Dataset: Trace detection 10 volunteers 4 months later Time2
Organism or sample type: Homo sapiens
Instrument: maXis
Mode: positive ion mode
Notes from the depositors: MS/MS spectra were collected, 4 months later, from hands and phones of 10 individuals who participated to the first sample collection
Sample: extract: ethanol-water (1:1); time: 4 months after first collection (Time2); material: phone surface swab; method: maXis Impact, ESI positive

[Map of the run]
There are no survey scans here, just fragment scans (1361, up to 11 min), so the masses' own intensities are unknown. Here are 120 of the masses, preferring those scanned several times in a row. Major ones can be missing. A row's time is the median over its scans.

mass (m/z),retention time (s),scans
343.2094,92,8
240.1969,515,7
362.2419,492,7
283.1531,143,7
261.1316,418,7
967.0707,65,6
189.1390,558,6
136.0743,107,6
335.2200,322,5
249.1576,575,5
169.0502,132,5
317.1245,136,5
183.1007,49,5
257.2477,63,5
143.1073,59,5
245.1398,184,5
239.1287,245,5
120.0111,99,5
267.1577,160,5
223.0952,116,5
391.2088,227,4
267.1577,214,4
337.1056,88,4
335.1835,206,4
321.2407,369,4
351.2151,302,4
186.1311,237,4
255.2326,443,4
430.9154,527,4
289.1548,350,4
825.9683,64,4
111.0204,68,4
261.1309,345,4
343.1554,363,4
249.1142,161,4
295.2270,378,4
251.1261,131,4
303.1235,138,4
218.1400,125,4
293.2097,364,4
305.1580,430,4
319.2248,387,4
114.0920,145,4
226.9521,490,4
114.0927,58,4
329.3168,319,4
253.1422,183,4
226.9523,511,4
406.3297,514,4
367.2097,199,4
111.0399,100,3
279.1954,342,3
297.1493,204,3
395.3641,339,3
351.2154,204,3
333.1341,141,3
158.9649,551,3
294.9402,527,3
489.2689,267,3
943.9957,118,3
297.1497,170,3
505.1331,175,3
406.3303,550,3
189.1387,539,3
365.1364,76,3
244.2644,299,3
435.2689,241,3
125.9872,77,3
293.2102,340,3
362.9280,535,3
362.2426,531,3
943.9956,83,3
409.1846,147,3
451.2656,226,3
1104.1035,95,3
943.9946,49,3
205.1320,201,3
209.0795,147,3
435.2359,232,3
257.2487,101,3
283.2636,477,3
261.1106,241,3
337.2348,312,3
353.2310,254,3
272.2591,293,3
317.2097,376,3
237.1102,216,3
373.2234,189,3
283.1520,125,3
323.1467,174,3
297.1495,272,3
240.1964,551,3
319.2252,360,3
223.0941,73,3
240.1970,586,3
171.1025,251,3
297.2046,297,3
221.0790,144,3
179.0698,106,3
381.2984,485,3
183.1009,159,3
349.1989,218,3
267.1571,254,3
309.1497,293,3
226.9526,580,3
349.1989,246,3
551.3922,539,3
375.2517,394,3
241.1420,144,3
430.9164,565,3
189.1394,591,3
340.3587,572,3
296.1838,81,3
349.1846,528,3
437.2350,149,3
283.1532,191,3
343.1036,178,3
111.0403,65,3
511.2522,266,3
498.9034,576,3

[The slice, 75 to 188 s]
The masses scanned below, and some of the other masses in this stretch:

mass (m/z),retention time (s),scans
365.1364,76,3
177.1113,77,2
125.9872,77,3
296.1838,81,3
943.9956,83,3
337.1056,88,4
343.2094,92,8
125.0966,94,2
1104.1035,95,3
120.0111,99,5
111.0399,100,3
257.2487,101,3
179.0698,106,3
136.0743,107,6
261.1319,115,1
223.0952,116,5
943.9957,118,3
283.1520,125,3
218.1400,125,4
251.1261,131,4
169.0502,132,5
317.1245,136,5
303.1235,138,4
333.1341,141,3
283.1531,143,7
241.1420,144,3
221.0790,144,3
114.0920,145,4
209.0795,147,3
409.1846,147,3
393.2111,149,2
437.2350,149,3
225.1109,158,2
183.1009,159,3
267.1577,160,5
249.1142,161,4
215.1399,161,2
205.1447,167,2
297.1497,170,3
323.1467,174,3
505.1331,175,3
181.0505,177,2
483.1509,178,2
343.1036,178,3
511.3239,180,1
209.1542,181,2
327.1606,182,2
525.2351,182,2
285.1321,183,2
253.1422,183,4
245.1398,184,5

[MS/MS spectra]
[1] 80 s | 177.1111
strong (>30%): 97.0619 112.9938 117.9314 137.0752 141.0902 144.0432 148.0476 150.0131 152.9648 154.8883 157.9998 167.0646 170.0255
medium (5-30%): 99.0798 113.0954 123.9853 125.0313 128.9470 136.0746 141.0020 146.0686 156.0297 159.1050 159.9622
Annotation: Best ion formula, uncertain: C8H17O4+. This scan alone may not settle the call. Some main peaks are unassigned, so the spectrum may be mixed.

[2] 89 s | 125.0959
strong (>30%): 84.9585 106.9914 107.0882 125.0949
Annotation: Best ion formula, uncertain: C8H13O+. This scan alone may not settle the call.

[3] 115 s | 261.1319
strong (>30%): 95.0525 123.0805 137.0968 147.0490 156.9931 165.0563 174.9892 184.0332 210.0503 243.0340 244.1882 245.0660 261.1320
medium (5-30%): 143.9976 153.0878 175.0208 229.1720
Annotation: Best ion formula, uncertain: C10H22NaO6+. Another ion of the same compound would help confirm this. Some main peaks are unassigned, so the spectrum may be mixed.

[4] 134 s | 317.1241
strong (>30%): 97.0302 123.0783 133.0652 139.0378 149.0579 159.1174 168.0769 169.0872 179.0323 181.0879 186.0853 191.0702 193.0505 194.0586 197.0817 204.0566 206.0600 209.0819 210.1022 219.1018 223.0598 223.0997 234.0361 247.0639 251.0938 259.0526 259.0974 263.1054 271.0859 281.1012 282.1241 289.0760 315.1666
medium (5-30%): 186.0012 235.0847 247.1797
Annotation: Best ion formula, uncertain: C14H21O8+. This scan alone may not settle the call. Some main peaks are unassigned, so the spectrum may be mixed.

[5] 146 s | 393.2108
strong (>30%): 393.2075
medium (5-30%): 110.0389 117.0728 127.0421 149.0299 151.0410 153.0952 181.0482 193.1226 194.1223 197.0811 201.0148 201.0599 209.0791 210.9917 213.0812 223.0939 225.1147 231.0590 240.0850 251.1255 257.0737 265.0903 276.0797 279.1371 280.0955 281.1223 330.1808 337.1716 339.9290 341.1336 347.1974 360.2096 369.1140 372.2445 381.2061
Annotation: Best ion formula, uncertain: C16H34NaO9+. Another ion of the same compound would help confirm this.

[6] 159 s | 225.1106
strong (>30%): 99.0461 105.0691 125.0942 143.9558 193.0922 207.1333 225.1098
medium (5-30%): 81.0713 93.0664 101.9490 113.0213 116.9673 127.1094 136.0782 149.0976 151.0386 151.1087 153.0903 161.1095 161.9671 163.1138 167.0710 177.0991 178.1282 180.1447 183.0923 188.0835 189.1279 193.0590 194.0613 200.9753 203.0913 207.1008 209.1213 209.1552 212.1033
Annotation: Best ion formula, uncertain: C12H17O4+. This spectrum alone may not be enough to confirm it. Some main peaks are unassigned, so the spectrum may be mixed.

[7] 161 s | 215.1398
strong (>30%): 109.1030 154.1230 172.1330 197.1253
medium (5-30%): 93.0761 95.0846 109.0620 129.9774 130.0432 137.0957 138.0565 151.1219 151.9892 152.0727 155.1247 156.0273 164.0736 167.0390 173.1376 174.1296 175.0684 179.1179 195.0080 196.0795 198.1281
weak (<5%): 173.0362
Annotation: Likely formula C10H18N2O3 ([M+H]+, ion C10H19N2O3+).
Annotated peaks:
  179.1179 C10H15N2O+ (2 H2O lost)
  172.1330 C9H18NO2+ (HNCO lost)
  154.1230 C9H16NO+ (CH3NO2 lost)
  151.1219 C9H15N2+ (CH2O2 + H2O lost)
  138.0565 C7H8NO2+
  137.0957 C9H13O+ (CH6N2O2 lost)
  109.0620 C2H9N2O3+
  95.0846 C7H11+
Candidates for C10H18N2O3 [M+H]+, with the chance of each:
  0.37 Dethiobiotin, CC1NC(=O)NC1CCCCCC(=O)O
  0.16 2-[1-[(carbamoylamino)methyl]cyclohexyl]acetic acid, NC(=O)NCC1(CC(=O)O)CCCCC1
  0.47 none of these

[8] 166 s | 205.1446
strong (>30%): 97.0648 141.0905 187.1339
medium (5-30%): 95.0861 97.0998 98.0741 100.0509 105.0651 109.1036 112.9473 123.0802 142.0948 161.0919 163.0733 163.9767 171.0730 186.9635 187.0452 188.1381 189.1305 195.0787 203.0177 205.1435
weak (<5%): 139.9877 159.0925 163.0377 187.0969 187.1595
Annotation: Likely formula C10H20O4 ([M+H]+, ion C10H21O4+).
Annotated peaks:
  205.1435 precursor
  187.1339 C10H19O3+ (H2O lost)
  141.0905 C8H13O2+
  123.0802 C8H11O+
  97.0998 C7H13+
  97.0648 C6H9O+
  95.0861 C7H11+

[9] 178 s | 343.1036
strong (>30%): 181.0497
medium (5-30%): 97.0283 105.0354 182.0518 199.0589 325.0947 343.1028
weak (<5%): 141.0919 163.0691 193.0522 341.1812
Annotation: Best ion formula, uncertain: C15H19O9+.
Annotated peaks:
  343.1028 precursor
  325.0947 C15H17O8+ (H2O lost)
  199.0589 C9H11O5+
  181.0497 C9H9O4+
  141.0919 C8H13O2+
  97.0283 C5H5O2+

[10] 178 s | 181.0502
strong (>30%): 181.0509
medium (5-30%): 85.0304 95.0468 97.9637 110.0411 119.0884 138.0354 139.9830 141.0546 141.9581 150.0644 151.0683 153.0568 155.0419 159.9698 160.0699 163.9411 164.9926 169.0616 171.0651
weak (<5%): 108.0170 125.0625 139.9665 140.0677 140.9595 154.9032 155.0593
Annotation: Best ion formula, uncertain: C9H9O4+. This scan alone may not settle the call.

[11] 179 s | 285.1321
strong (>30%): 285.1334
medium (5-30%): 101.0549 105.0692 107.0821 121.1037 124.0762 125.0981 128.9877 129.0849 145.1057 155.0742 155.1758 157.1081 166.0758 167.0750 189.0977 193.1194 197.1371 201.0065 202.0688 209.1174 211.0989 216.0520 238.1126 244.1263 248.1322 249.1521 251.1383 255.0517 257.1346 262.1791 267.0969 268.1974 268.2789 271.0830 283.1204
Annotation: Best ion formula, uncertain: C12H22NaO6+. Another ion of the same compound would help confirm this.

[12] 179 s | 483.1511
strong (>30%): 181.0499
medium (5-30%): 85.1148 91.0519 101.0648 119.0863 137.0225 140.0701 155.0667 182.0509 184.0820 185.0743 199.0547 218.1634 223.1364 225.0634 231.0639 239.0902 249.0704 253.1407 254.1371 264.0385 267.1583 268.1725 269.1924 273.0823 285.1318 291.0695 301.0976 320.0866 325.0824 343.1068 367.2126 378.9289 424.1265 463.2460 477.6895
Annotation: Likely formula C22H26O12 ([M+H]+, ion C22H27O12+). Likely class: Tannins. This scan alone may not settle the call.
Annotated peaks:
  291.0695 C11H15O9+
  285.1318 C14H21O6+
  273.0823 C8H17O10+
  267.1583 C15H23O4+
  253.1407 C14H21O4+
  239.0902 C12H15O5+
  231.0639 C13H11O4+
  181.0499 C9H9O4+
  137.0225 C7H5O3+
  119.0863 C9H11+
Candidates for C22H26O12 [M+H]+, with the chance of each:
  0.16 4-Hydroxy-2-methoxyphenol 1-O-(6-O-syringoyl)glucoside, COc1cc(O)ccc1OC1OC(COC(=O)c2cc(OC)c(O)c(OC)c2)C(O)C(O)C1O
  0.09 COc1cc(OC2OC(COC(=O)c3cc(OC)c(O)c(OC)c3)C(O)C(O)C2O)ccc1O
  0.75 none of these

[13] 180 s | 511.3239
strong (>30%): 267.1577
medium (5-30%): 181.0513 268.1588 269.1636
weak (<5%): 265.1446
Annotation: Composition C26H48NaO8+; not identified further.
Annotated peaks:
  265.1446 C15H21O4+
  181.0513 C9H9O4+

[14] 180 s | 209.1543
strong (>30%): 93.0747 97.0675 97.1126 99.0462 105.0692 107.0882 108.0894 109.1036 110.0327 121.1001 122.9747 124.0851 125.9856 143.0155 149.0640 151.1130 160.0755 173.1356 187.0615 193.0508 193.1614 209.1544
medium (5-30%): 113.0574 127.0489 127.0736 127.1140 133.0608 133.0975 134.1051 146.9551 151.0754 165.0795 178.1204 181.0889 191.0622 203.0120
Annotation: Composition C13H21O2+; not identified further. This scan alone may not settle the call. Some main peaks are unassigned, so the spectrum may be mixed.

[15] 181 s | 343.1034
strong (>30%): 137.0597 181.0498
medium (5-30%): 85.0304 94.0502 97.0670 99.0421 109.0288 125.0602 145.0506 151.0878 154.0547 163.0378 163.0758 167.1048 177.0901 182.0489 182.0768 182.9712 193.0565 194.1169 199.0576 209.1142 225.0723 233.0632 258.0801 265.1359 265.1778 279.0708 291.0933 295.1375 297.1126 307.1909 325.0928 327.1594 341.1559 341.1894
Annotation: Best ion formula, uncertain: C15H19O9+.
Annotated peaks:
  325.0928 C15H17O8+ (H2O lost)
  279.0708 C10H15O9+ (C5H4 lost)
  233.0632 C9H13O7+
  199.0576 C9H11O5+
  181.0498 C9H9O4+
  177.0901 C11H13O2+
  167.1048 C10H15O2+
  163.0758 C10H11O2+
  163.0378 C9H7O3+
  145.0506 C6H9O4+
  137.0597 C8H9O2+
  125.0602 C7H9O2+
  109.0288 C6H5O2+
  99.0421 C5H7O2+

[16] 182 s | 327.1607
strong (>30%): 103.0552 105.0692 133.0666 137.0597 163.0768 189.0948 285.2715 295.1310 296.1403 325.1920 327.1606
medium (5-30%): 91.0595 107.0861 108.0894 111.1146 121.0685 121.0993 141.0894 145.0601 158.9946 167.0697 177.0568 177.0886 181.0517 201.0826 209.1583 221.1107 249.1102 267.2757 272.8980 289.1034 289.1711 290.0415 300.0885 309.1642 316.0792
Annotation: Best ion formula, uncertain: C20H23O4+. Some main peaks are unassigned, so the spectrum may be mixed.

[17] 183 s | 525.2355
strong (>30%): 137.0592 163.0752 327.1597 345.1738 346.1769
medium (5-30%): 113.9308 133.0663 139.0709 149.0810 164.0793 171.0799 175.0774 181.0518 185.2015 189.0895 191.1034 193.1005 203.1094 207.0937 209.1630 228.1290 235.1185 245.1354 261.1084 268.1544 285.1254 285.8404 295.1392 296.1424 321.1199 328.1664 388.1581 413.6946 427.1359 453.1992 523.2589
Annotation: Best ion formula, uncertain: C26H37O11+.
Annotated peaks:
  427.1359 C23H23O8+
  345.1738 C13H29O10+
  327.1597 C20H23O4+
  321.1199 C13H21O9+
  295.1392 C12H23O8+
  285.1254 C21H17O+
  245.1354 C12H21O5+
  235.1185 C10H19O6+
  193.1005 C15H13+
  189.0895 C12H13O2+
  171.0799 C12H11O+
  163.0752 C10H11O2+
  149.0810 C6H13O4+
  137.0592 C8H9O2+
  133.0663 C9H9O+
Candidates for C26H36O11 [M+H]+, with the chance of each:
  0.37 Secoisolariciresinol monoglucoside, COc1cc(CC(CO)C(COC2OC(CO)C(O)C(O)C2O)Cc2ccc(O)c(OC)c2)ccc1O
  0.08 COc1cc(CC(CO)C(CO)Cc2ccc(OC3OC(CO)C(O)C(O)C3O)c(OC)c2)ccc1O
  0.55 none of these

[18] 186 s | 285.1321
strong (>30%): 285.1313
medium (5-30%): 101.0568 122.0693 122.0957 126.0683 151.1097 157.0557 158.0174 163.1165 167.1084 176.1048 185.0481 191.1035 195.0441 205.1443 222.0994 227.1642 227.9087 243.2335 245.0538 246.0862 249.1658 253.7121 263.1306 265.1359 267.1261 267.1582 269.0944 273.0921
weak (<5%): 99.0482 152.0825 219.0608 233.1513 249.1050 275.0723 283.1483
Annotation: Best ion formula, uncertain: C12H22NaO6+. Another ion of the same compound would help confirm this.

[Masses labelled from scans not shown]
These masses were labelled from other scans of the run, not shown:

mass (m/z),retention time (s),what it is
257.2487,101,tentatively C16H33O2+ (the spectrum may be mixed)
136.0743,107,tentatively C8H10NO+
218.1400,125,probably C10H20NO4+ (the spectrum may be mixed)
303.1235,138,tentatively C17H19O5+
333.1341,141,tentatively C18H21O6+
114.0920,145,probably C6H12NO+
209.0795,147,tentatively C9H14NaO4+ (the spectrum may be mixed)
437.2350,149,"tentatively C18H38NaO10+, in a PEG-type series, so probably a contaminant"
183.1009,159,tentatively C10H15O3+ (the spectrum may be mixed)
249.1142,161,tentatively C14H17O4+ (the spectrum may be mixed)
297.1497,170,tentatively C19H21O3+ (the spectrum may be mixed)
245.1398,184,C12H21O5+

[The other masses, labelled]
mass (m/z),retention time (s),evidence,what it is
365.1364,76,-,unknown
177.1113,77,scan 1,tentatively C8H17O4+ (the spectrum may be mixed)
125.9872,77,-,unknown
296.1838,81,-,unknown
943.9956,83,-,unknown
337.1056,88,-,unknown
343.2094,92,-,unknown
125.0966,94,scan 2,tentatively C8H13O+
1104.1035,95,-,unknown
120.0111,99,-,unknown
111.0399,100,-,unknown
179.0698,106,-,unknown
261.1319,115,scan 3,"tentatively C10H22NaO6+ (the spectrum may be mixed), in a PEG-type series, so probably a contaminant"
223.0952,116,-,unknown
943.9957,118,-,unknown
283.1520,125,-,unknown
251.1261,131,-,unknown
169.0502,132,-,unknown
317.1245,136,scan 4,tentatively C14H21O8+ (the spectrum may be mixed)
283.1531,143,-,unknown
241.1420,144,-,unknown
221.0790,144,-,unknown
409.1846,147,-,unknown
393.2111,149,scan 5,"tentatively C16H34NaO9+, in a PEG-type series, so probably a contaminant"
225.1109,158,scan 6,tentatively C12H17O4+ (the spectrum may be mixed)
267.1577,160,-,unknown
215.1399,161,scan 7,probably C10H18N2O3 [M+H]+
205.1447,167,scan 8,probably C10H20O4 [M+H]+
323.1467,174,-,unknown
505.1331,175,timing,probably [M+Na]+ of the molecule that gives 483.1509 (C22H26O12)
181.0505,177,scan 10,tentatively C9H9O4+
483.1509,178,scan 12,probably C22H26O12 [M+H]+
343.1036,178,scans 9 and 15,tentatively C15H19O9+
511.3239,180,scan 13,C26H48NaO8+
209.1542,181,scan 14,probably C13H21O2+ (the spectrum may be mixed)
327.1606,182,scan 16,tentatively C20H23O4+ (the spectrum may be mixed)
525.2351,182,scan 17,tentatively C26H37O11+
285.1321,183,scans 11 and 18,tentatively C12H22NaO6+
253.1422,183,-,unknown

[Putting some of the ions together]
- At 178 s, 2 masses probably come from one molecule, C22H26O12: 483.1509 [M+H]+ and 505.1331 [M+Na]+.